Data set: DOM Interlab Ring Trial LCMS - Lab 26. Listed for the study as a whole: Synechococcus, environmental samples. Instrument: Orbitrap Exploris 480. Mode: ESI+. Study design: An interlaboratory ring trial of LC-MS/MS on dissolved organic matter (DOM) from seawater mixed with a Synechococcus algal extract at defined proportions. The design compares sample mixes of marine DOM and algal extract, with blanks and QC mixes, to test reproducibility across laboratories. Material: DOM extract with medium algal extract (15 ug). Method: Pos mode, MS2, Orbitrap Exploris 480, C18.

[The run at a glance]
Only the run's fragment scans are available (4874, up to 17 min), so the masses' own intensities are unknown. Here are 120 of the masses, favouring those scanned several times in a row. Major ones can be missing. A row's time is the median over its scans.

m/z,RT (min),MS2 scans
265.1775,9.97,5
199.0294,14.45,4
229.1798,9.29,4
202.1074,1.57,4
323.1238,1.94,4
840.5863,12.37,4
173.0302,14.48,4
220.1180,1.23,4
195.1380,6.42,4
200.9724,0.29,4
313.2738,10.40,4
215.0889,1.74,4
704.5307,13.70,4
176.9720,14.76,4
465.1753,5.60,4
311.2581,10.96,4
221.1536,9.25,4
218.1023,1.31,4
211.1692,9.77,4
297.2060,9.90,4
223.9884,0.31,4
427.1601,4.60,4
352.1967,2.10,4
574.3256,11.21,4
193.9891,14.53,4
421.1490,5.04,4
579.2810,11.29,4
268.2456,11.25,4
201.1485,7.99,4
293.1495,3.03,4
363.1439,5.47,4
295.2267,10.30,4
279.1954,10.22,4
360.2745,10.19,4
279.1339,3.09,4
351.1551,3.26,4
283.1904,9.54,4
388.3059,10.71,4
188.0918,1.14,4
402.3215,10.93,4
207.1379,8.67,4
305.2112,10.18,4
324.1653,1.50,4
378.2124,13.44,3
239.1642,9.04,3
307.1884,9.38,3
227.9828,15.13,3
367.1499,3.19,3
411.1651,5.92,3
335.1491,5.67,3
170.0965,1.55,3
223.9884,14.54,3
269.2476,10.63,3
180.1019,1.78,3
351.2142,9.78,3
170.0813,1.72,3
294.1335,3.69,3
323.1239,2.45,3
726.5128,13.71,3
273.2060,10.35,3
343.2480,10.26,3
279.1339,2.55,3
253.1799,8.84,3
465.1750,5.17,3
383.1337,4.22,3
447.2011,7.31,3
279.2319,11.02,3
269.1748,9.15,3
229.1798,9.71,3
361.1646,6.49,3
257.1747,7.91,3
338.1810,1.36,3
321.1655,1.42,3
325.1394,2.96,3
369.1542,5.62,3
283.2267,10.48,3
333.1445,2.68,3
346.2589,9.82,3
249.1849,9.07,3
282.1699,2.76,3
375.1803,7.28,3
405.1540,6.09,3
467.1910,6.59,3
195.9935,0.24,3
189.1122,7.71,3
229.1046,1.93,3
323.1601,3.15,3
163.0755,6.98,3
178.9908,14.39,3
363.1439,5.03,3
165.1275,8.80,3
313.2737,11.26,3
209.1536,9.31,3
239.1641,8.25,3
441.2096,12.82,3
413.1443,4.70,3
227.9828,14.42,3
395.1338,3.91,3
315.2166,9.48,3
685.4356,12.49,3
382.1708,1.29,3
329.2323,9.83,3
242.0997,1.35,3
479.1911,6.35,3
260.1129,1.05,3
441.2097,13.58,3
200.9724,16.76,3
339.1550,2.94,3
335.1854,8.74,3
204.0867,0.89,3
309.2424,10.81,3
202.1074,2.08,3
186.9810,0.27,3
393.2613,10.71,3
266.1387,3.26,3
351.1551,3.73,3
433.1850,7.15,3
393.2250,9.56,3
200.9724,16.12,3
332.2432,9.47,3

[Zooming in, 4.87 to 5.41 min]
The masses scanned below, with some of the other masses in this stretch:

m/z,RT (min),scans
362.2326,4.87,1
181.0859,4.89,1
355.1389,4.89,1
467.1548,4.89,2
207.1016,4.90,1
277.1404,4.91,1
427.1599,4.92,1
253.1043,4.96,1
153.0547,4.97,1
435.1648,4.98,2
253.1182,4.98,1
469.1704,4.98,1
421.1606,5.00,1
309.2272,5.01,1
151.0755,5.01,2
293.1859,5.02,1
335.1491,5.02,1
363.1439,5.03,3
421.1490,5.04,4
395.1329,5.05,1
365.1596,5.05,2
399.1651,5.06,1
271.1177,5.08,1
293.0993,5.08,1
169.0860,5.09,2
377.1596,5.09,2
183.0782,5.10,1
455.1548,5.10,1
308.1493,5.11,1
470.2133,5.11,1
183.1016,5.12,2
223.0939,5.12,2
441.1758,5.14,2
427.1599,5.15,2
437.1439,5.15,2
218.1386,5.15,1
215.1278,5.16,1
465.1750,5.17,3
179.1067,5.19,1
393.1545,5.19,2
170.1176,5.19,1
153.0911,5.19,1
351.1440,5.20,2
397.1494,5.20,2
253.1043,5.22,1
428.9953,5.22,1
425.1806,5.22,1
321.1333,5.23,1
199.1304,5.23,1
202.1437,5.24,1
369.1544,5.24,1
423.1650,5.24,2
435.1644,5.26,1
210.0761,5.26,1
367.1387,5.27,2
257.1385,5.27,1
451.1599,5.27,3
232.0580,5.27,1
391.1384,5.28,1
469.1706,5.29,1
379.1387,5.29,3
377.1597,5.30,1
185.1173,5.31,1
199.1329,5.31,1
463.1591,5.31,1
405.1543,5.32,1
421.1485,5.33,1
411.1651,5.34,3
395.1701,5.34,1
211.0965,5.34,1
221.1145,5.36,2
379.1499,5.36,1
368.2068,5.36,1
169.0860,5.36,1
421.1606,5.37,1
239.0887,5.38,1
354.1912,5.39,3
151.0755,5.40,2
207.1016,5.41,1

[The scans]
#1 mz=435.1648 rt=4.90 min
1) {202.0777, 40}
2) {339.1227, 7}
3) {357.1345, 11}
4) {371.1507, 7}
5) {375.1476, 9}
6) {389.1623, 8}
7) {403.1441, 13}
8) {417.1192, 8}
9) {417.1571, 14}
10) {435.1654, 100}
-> Composition C22H27O9+; not identified further.

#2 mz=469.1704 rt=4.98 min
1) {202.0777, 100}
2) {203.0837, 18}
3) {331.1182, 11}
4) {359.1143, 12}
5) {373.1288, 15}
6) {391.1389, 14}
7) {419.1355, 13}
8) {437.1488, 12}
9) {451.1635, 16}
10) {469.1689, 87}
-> Ion formula probably C22H29O11+. Confidence 0.84.
Peak formulas, by exact mass:
331.1182: C18H19O6+
373.1288: C20H21O7+
391.1389: C20H23O8+ (loss of C2H6O3)
469.1689: C22H29O11+ precursor

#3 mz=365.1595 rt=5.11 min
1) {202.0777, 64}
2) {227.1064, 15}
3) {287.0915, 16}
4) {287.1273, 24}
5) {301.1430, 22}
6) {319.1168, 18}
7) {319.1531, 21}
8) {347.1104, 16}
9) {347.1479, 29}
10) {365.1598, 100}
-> Likely formula C19H24O7 ([M+H]+, ion C19H25O7+). Confidence 0.91.
Peak formulas, by exact mass:
227.1064: C15H15O2+
287.0915: C16H15O5+
287.1273: C17H19O4+ (loss of C2H6O3)
301.1430: C18H21O4+ (loss of CH2O2 + H2O)
319.1168: C17H19O6+ (loss of C2H6O)
319.1531: C18H23O5+ (loss of CH2O2)
347.1479: C19H23O6+ (loss of H2O)
365.1598: C19H25O7+ precursor

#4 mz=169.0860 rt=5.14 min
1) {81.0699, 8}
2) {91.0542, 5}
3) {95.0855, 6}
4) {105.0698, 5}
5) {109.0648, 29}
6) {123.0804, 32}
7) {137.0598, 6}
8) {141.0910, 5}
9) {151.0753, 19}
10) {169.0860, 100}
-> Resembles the [M+H]+ spectrum of 3-phenyllactic acid (O=C(O)C(O)Cc1ccccc1, m/z 167.0703); the precursor differs by +H2. Formula C9H12O3, [M+H]+. The formula is firmer than the structure.
Peak formulas, by exact mass:
81.0699: C6H9+ (loss of C3H4O3)
91.0542: C7H7+ (loss of C2H6O3)
95.0855: C7H11+ (loss of C2H2O3)
105.0698: C8H9+ (loss of CH2O2 + H2O)
109.0648: C7H9O+ (loss of C2H4O2)
123.0804: C8H11O+ (loss of CH2O2)
151.0753: C9H11O2+ (loss of H2O)
169.0860: C9H13O3+ precursor

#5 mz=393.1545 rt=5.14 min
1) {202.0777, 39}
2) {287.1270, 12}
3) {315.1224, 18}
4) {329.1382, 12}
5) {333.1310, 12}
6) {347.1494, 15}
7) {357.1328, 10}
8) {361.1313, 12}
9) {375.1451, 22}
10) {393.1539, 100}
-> Composition C20H25O8+; not identified further. Another ion of the same compound would help confirm this. Confidence 0.94.
Peak formulas, by exact mass:
287.1270: C17H19O4+
315.1224: C18H19O5+ (loss of C2H6O3)
329.1382: C19H21O5+ (loss of CH2O2 + H2O)
347.1494: C19H23O6+ (loss of CH2O2)
357.1328: C20H21O6+ (loss of 2 H2O)
393.1539: C20H25O8+ precursor

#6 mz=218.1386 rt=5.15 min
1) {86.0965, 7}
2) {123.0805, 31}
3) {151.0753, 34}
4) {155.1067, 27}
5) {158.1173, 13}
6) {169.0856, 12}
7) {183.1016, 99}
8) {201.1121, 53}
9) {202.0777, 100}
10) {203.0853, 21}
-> Composition C10H20NO4+; not identified further. Confidence 1.00.
Peak formulas, by exact mass:
123.0805: C8H11O+
151.0753: C9H11O2+
155.1067: C9H15O2+ (loss of CH5NO2)
158.1173: C8H16NO2+ (loss of C2H4O2)
169.0856: C9H13O3+
183.1016: C10H15O3+ (loss of H2O + NH3)
201.1121: C10H17O4+ (loss of NH3)

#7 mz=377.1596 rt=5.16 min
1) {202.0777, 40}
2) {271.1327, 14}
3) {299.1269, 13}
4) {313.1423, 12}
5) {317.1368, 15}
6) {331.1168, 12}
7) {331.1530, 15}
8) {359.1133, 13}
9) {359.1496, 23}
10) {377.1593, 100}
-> Composition C20H25O7+; not identified further. Confidence 1.00.
Peak formulas, by exact mass:
271.1327: C17H19O3+
299.1269: C18H19O4+ (loss of C2H6O3)
331.1168: C18H19O6+ (loss of C2H6O)
331.1530: C19H23O5+ (loss of CH2O2)
359.1496: C20H23O6+ (loss of H2O)
377.1593: C20H25O7+ precursor

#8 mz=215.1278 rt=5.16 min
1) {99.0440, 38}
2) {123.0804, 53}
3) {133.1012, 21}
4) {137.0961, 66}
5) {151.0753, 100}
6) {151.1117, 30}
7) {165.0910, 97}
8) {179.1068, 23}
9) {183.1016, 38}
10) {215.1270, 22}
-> Composition C11H19O4+; not identified further. Confidence 1.00.
Peak formulas, by exact mass:
99.0440: C5H7O2+
123.0804: C8H11O+ (loss of C3H8O3)
133.1012: C10H13+
137.0961: C9H13O+ (loss of C2H6O3)
151.0753: C9H11O2+
151.1117: C10H15O+ (loss of CH2O2 + H2O)
165.0910: C10H13O2+
179.1068: C11H15O2+ (loss of 2 H2O)
183.1016: C10H15O3+ (loss of CH4O)
215.1270: C11H19O4+ precursor

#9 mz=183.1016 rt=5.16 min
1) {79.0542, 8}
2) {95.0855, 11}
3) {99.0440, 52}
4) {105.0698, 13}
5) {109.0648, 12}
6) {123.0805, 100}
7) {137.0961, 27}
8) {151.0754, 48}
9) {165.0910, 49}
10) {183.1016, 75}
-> Composition C10H15O3+; not identified further. Confidence 1.00.
Peak formulas, by exact mass:
79.0542: C6H7+
95.0855: C7H11+ (loss of C3H4O3)
99.0440: C5H7O2+ (loss of C5H8O)
105.0698: C8H9+ (loss of C2H6O3)
109.0648: C7H9O+ (loss of C3H6O2)
123.0805: C8H11O+ (loss of C2H4O2)
137.0961: C9H13O+ (loss of CH2O2)
151.0754: C9H11O2+ (loss of CH4O)
165.0910: C10H13O2+ (loss of H2O)
183.1016: C10H15O3+ precursor

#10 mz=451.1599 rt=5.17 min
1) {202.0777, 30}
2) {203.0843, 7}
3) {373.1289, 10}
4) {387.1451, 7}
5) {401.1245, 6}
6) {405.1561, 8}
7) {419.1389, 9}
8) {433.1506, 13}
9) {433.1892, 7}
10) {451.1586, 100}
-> Composition C22H27O10+; not identified further. Confidence 0.91.
Peak formulas, by exact mass:
373.1289: C20H21O7+ (loss of C2H6O3)
451.1586: C22H27O10+ precursor

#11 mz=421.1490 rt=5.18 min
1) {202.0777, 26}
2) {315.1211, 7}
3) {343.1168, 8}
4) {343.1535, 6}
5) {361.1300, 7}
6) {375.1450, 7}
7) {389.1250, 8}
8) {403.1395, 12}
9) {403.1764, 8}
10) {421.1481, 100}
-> Likely formula C21H24O9 ([M+H]+, ion C21H25O9+). Confidence 0.83.
Peak formulas, by exact mass:
343.1168: C19H19O6+ (loss of C2H6O3)
343.1535: C20H23O5+ (loss of CH2O4)
403.1395: C21H23O8+ (loss of H2O)
421.1481: C21H25O9+ precursor

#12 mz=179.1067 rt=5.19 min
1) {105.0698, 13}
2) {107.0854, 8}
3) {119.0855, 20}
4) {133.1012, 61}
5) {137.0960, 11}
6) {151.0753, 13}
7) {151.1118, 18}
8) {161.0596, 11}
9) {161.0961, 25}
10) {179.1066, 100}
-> Composition C11H15O2+; not identified further. Confidence 1.00.
Peak formulas, by exact mass:
105.0698: C8H9+ (loss of C3H6O2)
107.0854: C8H11+ (loss of C3H4O2)
119.0855: C9H11+ (loss of C2H4O2)
133.1012: C10H13+ (loss of CH2O2)
137.0960: C9H13O+ (loss of C2H2O)
151.0753: C9H11O2+ (loss of C2H4)
151.1118: C10H15O+ (loss of CO)
161.0961: C11H13O+ (loss of H2O)
179.1066: C11H15O2+ precursor

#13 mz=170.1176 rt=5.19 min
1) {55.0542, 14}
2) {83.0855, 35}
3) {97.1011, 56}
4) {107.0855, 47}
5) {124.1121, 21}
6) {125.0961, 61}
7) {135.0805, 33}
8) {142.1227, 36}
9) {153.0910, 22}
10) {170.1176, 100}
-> Composition C9H16NO2+; not identified further. May be an in-source fragment. Confidence 1.00.
Peak formulas, by exact mass:
55.0542: C4H7+
83.0855: C6H11+ (loss of C3H5NO2)
97.1011: C7H13+ (loss of C2H3NO2)
107.0855: C8H11+ (loss of CH5NO2)
124.1121: C8H14N+ (loss of CH2O2)
125.0961: C8H13O+ (loss of CH3NO)
135.0805: C9H11O+ (loss of H2O + NH3)
142.1227: C8H16NO+ (loss of CO)
153.0910: C9H13O2+ (loss of NH3)
170.1176: C9H16NO2+ precursor

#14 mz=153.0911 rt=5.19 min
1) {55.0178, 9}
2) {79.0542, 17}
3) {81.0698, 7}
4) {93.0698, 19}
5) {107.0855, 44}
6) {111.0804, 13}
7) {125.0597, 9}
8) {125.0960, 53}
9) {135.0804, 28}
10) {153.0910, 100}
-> Composition C9H13O2+; not identified further. May be an in-source fragment. Confidence 1.00.
Peak formulas, by exact mass:
55.0178: C3H3O+ (loss of C6H10O)
79.0542: C6H7+ (loss of C3H6O2)
81.0698: C6H9+ (loss of C3H4O2)
93.0698: C7H9+ (loss of C2H4O2)
107.0855: C8H11+ (loss of CH2O2)
111.0804: C7H11O+ (loss of C2H2O)
125.0597: C7H9O2+ (loss of C2H4)
125.0960: C8H13O+ (loss of CO)
135.0804: C9H11O+ (loss of H2O)
153.0910: C9H13O2+ precursor

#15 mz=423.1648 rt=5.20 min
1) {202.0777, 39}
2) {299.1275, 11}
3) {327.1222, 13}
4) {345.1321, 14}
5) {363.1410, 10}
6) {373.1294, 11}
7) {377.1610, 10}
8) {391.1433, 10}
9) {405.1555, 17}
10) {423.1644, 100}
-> Likely formula C21H26O9 ([M+H]+, ion C21H27O9+). Confidence 0.87.
Peak formulas, by exact mass:
299.1275: C18H19O4+
327.1222: C19H19O5+
405.1555: C21H25O8+ (loss of H2O)
423.1644: C21H27O9+ precursor

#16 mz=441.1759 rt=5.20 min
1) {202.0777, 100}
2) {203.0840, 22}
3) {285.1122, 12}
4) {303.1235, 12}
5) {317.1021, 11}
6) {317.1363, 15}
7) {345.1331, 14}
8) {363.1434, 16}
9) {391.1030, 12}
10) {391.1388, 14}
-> Ion formula probably C21H29O10+. Confidence 0.58.
Peak formulas, by exact mass:
303.1235: C17H19O5+
345.1331: C19H21O6+
363.1434: C19H23O7+ (loss of C2H6O3)
391.1388: C20H23O8+

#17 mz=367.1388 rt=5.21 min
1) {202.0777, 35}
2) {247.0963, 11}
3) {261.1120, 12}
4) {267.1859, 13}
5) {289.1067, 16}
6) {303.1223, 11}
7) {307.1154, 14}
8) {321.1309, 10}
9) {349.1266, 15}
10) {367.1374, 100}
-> Likely formula C18H22O8 ([M+H]+, ion C18H23O8+). Confidence 0.88.
Peak formulas, by exact mass:
247.0963: C14H15O4+
261.1120: C15H17O4+
289.1067: C16H17O5+ (loss of C2H6O3)
303.1223: C17H19O5+ (loss of CH2O2 + H2O)
367.1374: C18H23O8+ precursor

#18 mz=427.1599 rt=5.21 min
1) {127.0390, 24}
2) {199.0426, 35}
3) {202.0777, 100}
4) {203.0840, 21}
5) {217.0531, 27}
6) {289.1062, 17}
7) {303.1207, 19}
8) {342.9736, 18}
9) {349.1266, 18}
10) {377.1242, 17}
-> Ion formula probably C20H27O10+. Confidence 0.84.
Peak formulas, by exact mass:
127.0390: C6H7O3+
289.1062: C16H17O5+

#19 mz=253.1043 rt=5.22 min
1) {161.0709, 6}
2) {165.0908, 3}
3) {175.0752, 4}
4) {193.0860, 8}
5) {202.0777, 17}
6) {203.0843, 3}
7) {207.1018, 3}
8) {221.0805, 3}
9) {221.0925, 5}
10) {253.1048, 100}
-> Ion formula probably C11H18NaO5+. Another ion of the same compound would help confirm this.

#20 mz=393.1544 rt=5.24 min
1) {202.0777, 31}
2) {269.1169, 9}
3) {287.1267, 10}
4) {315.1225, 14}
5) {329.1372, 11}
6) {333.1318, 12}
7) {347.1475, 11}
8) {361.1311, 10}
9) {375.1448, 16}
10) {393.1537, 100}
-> Likely formula C20H24O8 ([M+H]+, ion C20H25O8+). Confidence 0.86.
Peak formulas, by exact mass:
269.1169: C17H17O3+
315.1225: C18H19O5+ (loss of C2H6O3)
375.1448: C20H23O7+ (loss of H2O)
393.1537: C20H25O8+ precursor

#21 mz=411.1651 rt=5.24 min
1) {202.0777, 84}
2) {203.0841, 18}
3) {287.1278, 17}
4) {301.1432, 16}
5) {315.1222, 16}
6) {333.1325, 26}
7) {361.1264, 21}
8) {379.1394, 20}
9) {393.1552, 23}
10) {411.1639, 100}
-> Likely formula C20H26O9 ([M+H]+, ion C20H27O9+). Confidence 0.90.
Peak formulas, by exact mass:
287.1278: C17H19O4+
301.1432: C18H21O4+
315.1222: C18H19O5+
333.1325: C18H21O6+ (loss of C2H6O3)
379.1394: C19H23O8+ (loss of CH4O)
393.1552: C20H25O8+ (loss of H2O)
411.1639: C20H27O9+ precursor

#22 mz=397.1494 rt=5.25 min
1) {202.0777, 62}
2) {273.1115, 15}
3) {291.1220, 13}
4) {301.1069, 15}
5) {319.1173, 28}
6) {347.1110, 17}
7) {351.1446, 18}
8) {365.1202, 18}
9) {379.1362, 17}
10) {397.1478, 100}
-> Likely formula C19H24O9 ([M+H]+, ion C19H25O9+). Confidence 0.94.
Peak formulas, by exact mass:
273.1115: C16H17O4+
291.1220: C16H19O5+
301.1069: C17H17O5+
319.1173: C17H19O6+ (loss of C2H6O3)
351.1446: C18H23O7+ (loss of CH2O2)
397.1478: C19H25O9+ precursor

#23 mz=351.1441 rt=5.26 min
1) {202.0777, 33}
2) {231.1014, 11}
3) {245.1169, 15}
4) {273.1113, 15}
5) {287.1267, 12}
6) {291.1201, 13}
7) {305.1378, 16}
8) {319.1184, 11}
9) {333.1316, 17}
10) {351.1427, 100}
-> Likely formula C18H22O7 ([M+H]+, ion C18H23O7+). Confidence 0.86.
Peak formulas, by exact mass:
231.1014: C14H15O3+
245.1169: C15H17O3+
273.1113: C16H17O4+ (loss of C2H6O3)
305.1378: C17H21O5+ (loss of CH2O2)
319.1184: C17H19O6+ (loss of CH4O)
351.1427: C18H23O7+ precursor

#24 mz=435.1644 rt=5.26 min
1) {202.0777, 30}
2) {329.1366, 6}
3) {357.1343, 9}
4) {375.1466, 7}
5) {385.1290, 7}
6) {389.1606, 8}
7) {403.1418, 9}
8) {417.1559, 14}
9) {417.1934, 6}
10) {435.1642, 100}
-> Composition C22H27O9+; not identified further. Confidence 0.98.
Peak formulas, by exact mass:
357.1343: C20H21O6+ (loss of C2H6O3)
385.1290: C21H21O7+
435.1642: C22H27O9+ precursor

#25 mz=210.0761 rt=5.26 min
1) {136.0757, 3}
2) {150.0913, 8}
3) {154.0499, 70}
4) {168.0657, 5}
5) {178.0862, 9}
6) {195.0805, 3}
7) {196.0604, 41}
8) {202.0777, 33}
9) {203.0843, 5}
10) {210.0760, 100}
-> Ion formula probably C10H12NO4+. Confidence 0.63.
Peak formulas, by exact mass:
154.0499: C7H8NO3+ (loss of C3H4O)
168.0657: C8H10NO3+ (loss of C2H2O)
196.0604: C9H10NO4+ (loss of CH2)
210.0760: C10H12NO4+ precursor

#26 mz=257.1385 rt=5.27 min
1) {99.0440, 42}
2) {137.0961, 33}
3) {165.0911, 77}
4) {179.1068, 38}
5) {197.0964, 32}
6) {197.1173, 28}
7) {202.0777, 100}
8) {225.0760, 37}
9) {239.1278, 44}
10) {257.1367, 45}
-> Likely formula C13H20O5 ([M+H]+, ion C13H21O5+). Confidence 0.85.
Peak formulas, by exact mass:
99.0440: C5H7O2+
137.0961: C9H13O+
165.0911: C10H13O2+ (loss of C3H8O3)
179.1068: C11H15O2+ (loss of C2H6O3)
197.1173: C11H17O3+ (loss of C2H4O2)
239.1278: C13H19O4+ (loss of H2O)
257.1367: C13H21O5+ precursor

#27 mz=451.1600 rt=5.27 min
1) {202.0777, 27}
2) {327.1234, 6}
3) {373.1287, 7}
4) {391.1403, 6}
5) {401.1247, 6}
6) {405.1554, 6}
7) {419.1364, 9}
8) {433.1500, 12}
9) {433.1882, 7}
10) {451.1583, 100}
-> Composition C22H27O10+; not identified further. Confidence 0.91.
Peak formulas, by exact mass:
327.1234: C19H19O5+
373.1287: C20H21O7+ (loss of C2H6O3)
405.1554: C21H25O8+ (loss of CH2O2)
433.1500: C22H25O9+ (loss of H2O)
451.1583: C22H27O10+ precursor

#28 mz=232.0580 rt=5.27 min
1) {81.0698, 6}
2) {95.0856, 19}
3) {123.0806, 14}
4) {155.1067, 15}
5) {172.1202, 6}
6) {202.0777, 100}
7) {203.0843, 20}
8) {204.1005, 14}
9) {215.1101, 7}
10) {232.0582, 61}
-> Ion formula probably C10H11NNaO4+. Another ion of the same compound would help confirm this.

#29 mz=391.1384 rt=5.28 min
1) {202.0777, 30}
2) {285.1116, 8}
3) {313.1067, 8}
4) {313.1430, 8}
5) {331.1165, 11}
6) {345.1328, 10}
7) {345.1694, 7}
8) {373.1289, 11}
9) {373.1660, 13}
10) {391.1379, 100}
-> Composition C20H23O8+; not identified further. Confidence 0.99.
Peak formulas, by exact mass:
285.1116: C17H17O4+
313.1067: C18H17O5+ (loss of C2H6O3)
313.1430: C19H21O4+ (loss of CH2O4)
345.1328: C19H21O6+ (loss of CH2O2)
373.1289: C20H21O7+ (loss of H2O)
391.1379: C20H23O8+ precursor

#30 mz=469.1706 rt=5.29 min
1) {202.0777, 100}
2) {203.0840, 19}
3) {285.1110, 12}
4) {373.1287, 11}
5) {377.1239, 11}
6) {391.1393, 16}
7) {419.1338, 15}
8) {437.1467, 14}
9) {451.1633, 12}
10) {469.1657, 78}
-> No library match. Candidate ion formulas, none certain: C23H25N4O7+ 0.10.

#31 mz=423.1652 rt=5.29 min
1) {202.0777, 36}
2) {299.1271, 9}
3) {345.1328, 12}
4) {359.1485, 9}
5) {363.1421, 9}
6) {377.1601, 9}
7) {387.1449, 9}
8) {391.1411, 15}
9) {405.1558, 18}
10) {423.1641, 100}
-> Likely formula C21H26O9 ([M+H]+, ion C21H27O9+). Confidence 0.87.
Peak formulas, by exact mass:
299.1271: C18H19O4+
345.1328: C19H21O6+ (loss of C2H6O3)
359.1485: C20H23O6+ (loss of CH2O2 + H2O)
377.1601: C20H25O7+ (loss of CH2O2)
387.1449: C21H23O7+ (loss of 2 H2O)
423.1641: C21H27O9+ precursor

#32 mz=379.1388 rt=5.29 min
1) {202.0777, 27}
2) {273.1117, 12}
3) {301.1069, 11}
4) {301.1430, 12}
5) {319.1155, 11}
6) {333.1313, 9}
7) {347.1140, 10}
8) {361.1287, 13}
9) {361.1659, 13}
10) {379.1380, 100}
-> Likely formula C19H22O8 ([M+H]+, ion C19H23O8+). Confidence 0.82.
Peak formulas, by exact mass:
273.1117: C16H17O4+
301.1069: C17H17O5+ (loss of C2H6O3)
301.1430: C18H21O4+ (loss of CH2O4)
361.1287: C19H21O7+ (loss of H2O)
379.1380: C19H23O8+ precursor

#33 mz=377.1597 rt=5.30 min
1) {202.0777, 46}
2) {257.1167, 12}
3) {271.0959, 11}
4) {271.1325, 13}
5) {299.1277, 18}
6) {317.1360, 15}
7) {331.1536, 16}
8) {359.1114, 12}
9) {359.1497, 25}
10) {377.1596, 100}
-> Composition C20H25O7+; not identified further. Confidence 1.00.
Peak formulas, by exact mass:
257.1167: C16H17O3+
271.0959: C16H15O4+
271.1325: C17H19O3+
299.1277: C18H19O4+ (loss of C2H6O3)
331.1536: C19H23O5+ (loss of CH2O2)
359.1497: C20H23O6+ (loss of H2O)
377.1596: C20H25O7+ precursor

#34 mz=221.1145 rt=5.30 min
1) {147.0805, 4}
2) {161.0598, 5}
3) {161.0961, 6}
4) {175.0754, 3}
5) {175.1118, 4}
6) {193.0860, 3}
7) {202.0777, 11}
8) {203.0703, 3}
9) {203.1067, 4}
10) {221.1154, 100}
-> Ion formula probably C11H18NaO3+. This scan alone may not settle the call.

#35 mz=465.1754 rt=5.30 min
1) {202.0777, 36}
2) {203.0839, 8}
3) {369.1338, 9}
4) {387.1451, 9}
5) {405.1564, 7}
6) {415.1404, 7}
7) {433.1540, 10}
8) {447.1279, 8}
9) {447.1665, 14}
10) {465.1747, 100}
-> Ion formula probably C23H29O10+. Confidence 0.75.
Peak formulas, by exact mass:
369.1338: C21H21O6+
465.1747: C23H29O10+ precursor

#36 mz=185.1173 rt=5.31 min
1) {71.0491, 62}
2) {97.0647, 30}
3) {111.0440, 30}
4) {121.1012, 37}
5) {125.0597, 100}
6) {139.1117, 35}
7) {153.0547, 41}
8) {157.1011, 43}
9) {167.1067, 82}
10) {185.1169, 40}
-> Formula only (level 4): ion C10H17O3+; adduct uncertain.
Peak formulas, by exact mass:
71.0491: C4H7O+
97.0647: C6H9O+ (loss of C4H8O2)
111.0440: C6H7O2+ (loss of C4H10O)
121.1012: C9H13+ (loss of CH2O2 + H2O)
125.0597: C7H9O2+ (loss of C3H8O)
139.1117: C9H15O+ (loss of CH2O2)
167.1067: C10H15O2+ (loss of H2O)
185.1169: C10H17O3+ precursor

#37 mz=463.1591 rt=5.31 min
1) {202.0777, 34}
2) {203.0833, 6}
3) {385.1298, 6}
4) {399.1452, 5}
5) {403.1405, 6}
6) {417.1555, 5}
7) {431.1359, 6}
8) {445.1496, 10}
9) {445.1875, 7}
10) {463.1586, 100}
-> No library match. No confident formula.

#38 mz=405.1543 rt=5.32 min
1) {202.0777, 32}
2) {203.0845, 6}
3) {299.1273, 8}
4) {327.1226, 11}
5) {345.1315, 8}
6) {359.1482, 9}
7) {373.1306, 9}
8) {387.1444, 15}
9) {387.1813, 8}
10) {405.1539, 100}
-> Composition C21H25O8+; not identified further. Confidence 0.98.
Peak formulas, by exact mass:
299.1273: C18H19O4+
327.1226: C19H19O5+ (loss of C2H6O3)
359.1482: C20H23O6+ (loss of CH2O2)
387.1444: C21H23O7+ (loss of H2O)
405.1539: C21H25O8+ precursor

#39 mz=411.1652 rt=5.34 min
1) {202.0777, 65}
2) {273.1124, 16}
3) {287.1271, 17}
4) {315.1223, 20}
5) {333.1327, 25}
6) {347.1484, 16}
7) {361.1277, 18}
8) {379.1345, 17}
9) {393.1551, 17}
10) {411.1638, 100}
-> Likely formula C20H26O9 ([M+H]+, ion C20H27O9+). Confidence 0.88.
Peak formulas, by exact mass:
273.1124: C16H17O4+
287.1271: C17H19O4+
315.1223: C18H19O5+
333.1327: C18H21O6+ (loss of C2H6O3)
347.1484: C19H23O6+ (loss of CH2O2 + H2O)
361.1277: C19H21O7+
393.1551: C20H25O8+ (loss of H2O)
411.1638: C20H27O9+ precursor

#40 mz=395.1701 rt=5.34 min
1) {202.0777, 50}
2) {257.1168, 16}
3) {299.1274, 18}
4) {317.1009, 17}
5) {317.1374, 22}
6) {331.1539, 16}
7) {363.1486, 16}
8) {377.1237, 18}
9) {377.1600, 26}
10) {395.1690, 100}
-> Likely formula C20H26O8 ([M+H]+, ion C20H27O8+). Confidence 0.94.
Peak formulas, by exact mass:
257.1168: C16H17O3+
299.1274: C18H19O4+
317.1374: C18H21O5+ (loss of C2H6O3)
331.1539: C19H23O5+ (loss of CH2O2 + H2O)
377.1600: C20H25O7+ (loss of H2O)
395.1690: C20H27O8+ precursor

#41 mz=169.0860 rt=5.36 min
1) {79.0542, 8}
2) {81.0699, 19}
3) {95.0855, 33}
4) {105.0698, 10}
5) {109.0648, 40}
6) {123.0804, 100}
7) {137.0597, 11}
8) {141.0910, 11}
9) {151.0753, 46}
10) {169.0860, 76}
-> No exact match. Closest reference: 3,4-dihydroxyphenylglycol, OCC(O)c1ccc(O)c(O)c1 ([M+H-H2O]+ 153.0546), shifted by +16.0313 (+CH4). That gives C9H13O3+. The scaffold is a hypothesis.
Peak formulas, by exact mass:
79.0542: C6H7+ (loss of C3H6O3)
81.0699: C6H9+ (loss of C3H4O3)
95.0855: C7H11+ (loss of C2H2O3)
109.0648: C7H9O+ (loss of C2H4O2)
123.0804: C8H11O+ (loss of CH2O2)
141.0910: C8H13O2+ (loss of CO)
151.0753: C9H11O2+ (loss of H2O)
169.0860: C9H13O3+ precursor

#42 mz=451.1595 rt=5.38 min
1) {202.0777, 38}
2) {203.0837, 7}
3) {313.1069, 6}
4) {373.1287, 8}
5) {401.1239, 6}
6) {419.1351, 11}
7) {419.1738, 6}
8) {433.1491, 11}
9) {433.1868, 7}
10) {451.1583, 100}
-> Composition C22H27O10+; not identified further. Confidence 0.91.
Peak formulas, by exact mass:
313.1069: C18H17O5+
373.1287: C20H21O7+ (loss of C2H6O3)
401.1239: C21H21O8+
433.1491: C22H25O9+ (loss of H2O)
451.1583: C22H27O10+ precursor

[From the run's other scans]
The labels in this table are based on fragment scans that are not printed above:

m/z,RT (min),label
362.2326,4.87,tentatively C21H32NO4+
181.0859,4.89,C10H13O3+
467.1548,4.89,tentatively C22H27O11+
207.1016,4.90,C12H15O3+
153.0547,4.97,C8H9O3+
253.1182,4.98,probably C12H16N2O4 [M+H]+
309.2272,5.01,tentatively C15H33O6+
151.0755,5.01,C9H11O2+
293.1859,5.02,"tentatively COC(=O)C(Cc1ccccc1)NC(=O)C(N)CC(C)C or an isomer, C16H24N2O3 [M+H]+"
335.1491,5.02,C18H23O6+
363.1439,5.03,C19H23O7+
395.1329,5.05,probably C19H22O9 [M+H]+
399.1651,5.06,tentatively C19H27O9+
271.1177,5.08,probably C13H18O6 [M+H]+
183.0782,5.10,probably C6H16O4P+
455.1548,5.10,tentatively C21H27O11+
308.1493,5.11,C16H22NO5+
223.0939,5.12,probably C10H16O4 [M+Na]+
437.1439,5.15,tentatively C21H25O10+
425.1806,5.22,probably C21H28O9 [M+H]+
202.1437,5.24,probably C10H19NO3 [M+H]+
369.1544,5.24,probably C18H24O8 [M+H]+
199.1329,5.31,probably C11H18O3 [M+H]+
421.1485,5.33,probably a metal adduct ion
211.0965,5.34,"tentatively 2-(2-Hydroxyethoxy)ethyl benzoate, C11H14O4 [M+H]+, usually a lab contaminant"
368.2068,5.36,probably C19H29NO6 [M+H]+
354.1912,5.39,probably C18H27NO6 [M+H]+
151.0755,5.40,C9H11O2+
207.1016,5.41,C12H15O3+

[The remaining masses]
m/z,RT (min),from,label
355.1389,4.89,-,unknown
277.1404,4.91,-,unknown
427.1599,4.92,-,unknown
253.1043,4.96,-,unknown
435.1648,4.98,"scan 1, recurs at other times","probably C22H27O9+ (perhaps background, or a peak's tail)"
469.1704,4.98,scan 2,tentatively C22H29O11+
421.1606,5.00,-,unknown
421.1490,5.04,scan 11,probably C21H24O9 [M+H]+
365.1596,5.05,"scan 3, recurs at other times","probably C19H24O7 [M+H]+ (perhaps background, or a peak's tail)"
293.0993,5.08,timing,probably [M+Na]+ of the molecule that gives 271.1177 (C13H18O6)
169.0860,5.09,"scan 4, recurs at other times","probably C9H12O3 [M+H]+ (perhaps background, or a peak's tail)"
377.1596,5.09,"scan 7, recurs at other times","C20H25O7+ (perhaps background, or a peak's tail)"
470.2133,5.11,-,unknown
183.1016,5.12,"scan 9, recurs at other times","C10H15O3+ (perhaps background, or a peak's tail)"
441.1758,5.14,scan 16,tentatively C21H29O10+
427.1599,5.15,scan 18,tentatively C20H27O10+
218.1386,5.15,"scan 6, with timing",probably [M+NH4]+ of the molecule that gives 223.0939 (C10H16O4)
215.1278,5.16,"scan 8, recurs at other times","C11H19O4+ (perhaps background, or a peak's tail)"
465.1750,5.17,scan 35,tentatively C23H29O10+
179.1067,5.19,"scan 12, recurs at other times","C11H15O2+ (perhaps background, or a peak's tail)"
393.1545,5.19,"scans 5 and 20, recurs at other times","probably C20H24O8 [M+H]+ (perhaps background, or a peak's tail)"
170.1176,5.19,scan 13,C9H16NO2+
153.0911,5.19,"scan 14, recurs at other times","C9H13O2+ (perhaps background, or a peak's tail)"
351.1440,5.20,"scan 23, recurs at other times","probably C18H22O7 [M+H]+ (perhaps background, or a peak's tail)"
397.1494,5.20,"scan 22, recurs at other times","probably C19H24O9 [M+H]+ (perhaps background, or a peak's tail)"
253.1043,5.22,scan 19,tentatively C11H18NaO5+
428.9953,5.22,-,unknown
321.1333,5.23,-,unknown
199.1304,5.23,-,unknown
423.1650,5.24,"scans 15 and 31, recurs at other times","probably C21H26O9 [M+H]+ (perhaps background, or a peak's tail)"
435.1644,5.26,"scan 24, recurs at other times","C22H27O9+ (perhaps background, or a peak's tail)"
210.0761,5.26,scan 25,tentatively C10H12NO4+
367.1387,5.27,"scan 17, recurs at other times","probably C18H22O8 [M+H]+ (perhaps background, or a peak's tail)"
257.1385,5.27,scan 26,probably C13H20O5 [M+H]+
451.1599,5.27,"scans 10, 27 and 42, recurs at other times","C22H27O10+ (perhaps background, or a peak's tail)"
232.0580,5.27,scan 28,tentatively C10H11NNaO4+
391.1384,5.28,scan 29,C20H23O8+
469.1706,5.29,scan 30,unknown
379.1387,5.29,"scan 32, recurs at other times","probably C19H22O8 [M+H]+ (perhaps background, or a peak's tail)"
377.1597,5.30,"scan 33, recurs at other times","C20H25O7+ (perhaps background, or a peak's tail)"
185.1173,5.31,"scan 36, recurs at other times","C10H17O3+ (perhaps background, or a peak's tail)"
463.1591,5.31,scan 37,unknown
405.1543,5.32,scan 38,C21H25O8+
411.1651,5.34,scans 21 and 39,probably C20H26O9 [M+H]+
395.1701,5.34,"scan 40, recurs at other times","probably C20H26O8 [M+H]+ (perhaps background, or a peak's tail)"
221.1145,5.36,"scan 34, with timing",probably [M+Na]+ of the molecule that gives 199.1329 (C11H18O3)
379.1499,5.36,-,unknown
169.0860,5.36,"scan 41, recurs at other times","C9H13O3+ (perhaps background, or a peak's tail)"
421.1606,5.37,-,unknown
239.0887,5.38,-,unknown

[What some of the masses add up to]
- At 5.08 min, 2 masses probably come from one molecule, C13H18O6: 271.1177 [M+H]+ and 293.0993 [M+Na]+.
- At 5.12 min, 2 masses probably come from one molecule, C10H16O4: 223.0939 [M+Na]+ and 218.1386 [M+NH4]+.
- At 5.31 min, 2 masses probably come from one molecule, C11H18O3: 199.1329 [M+H]+ and 221.1145 [M+Na]+.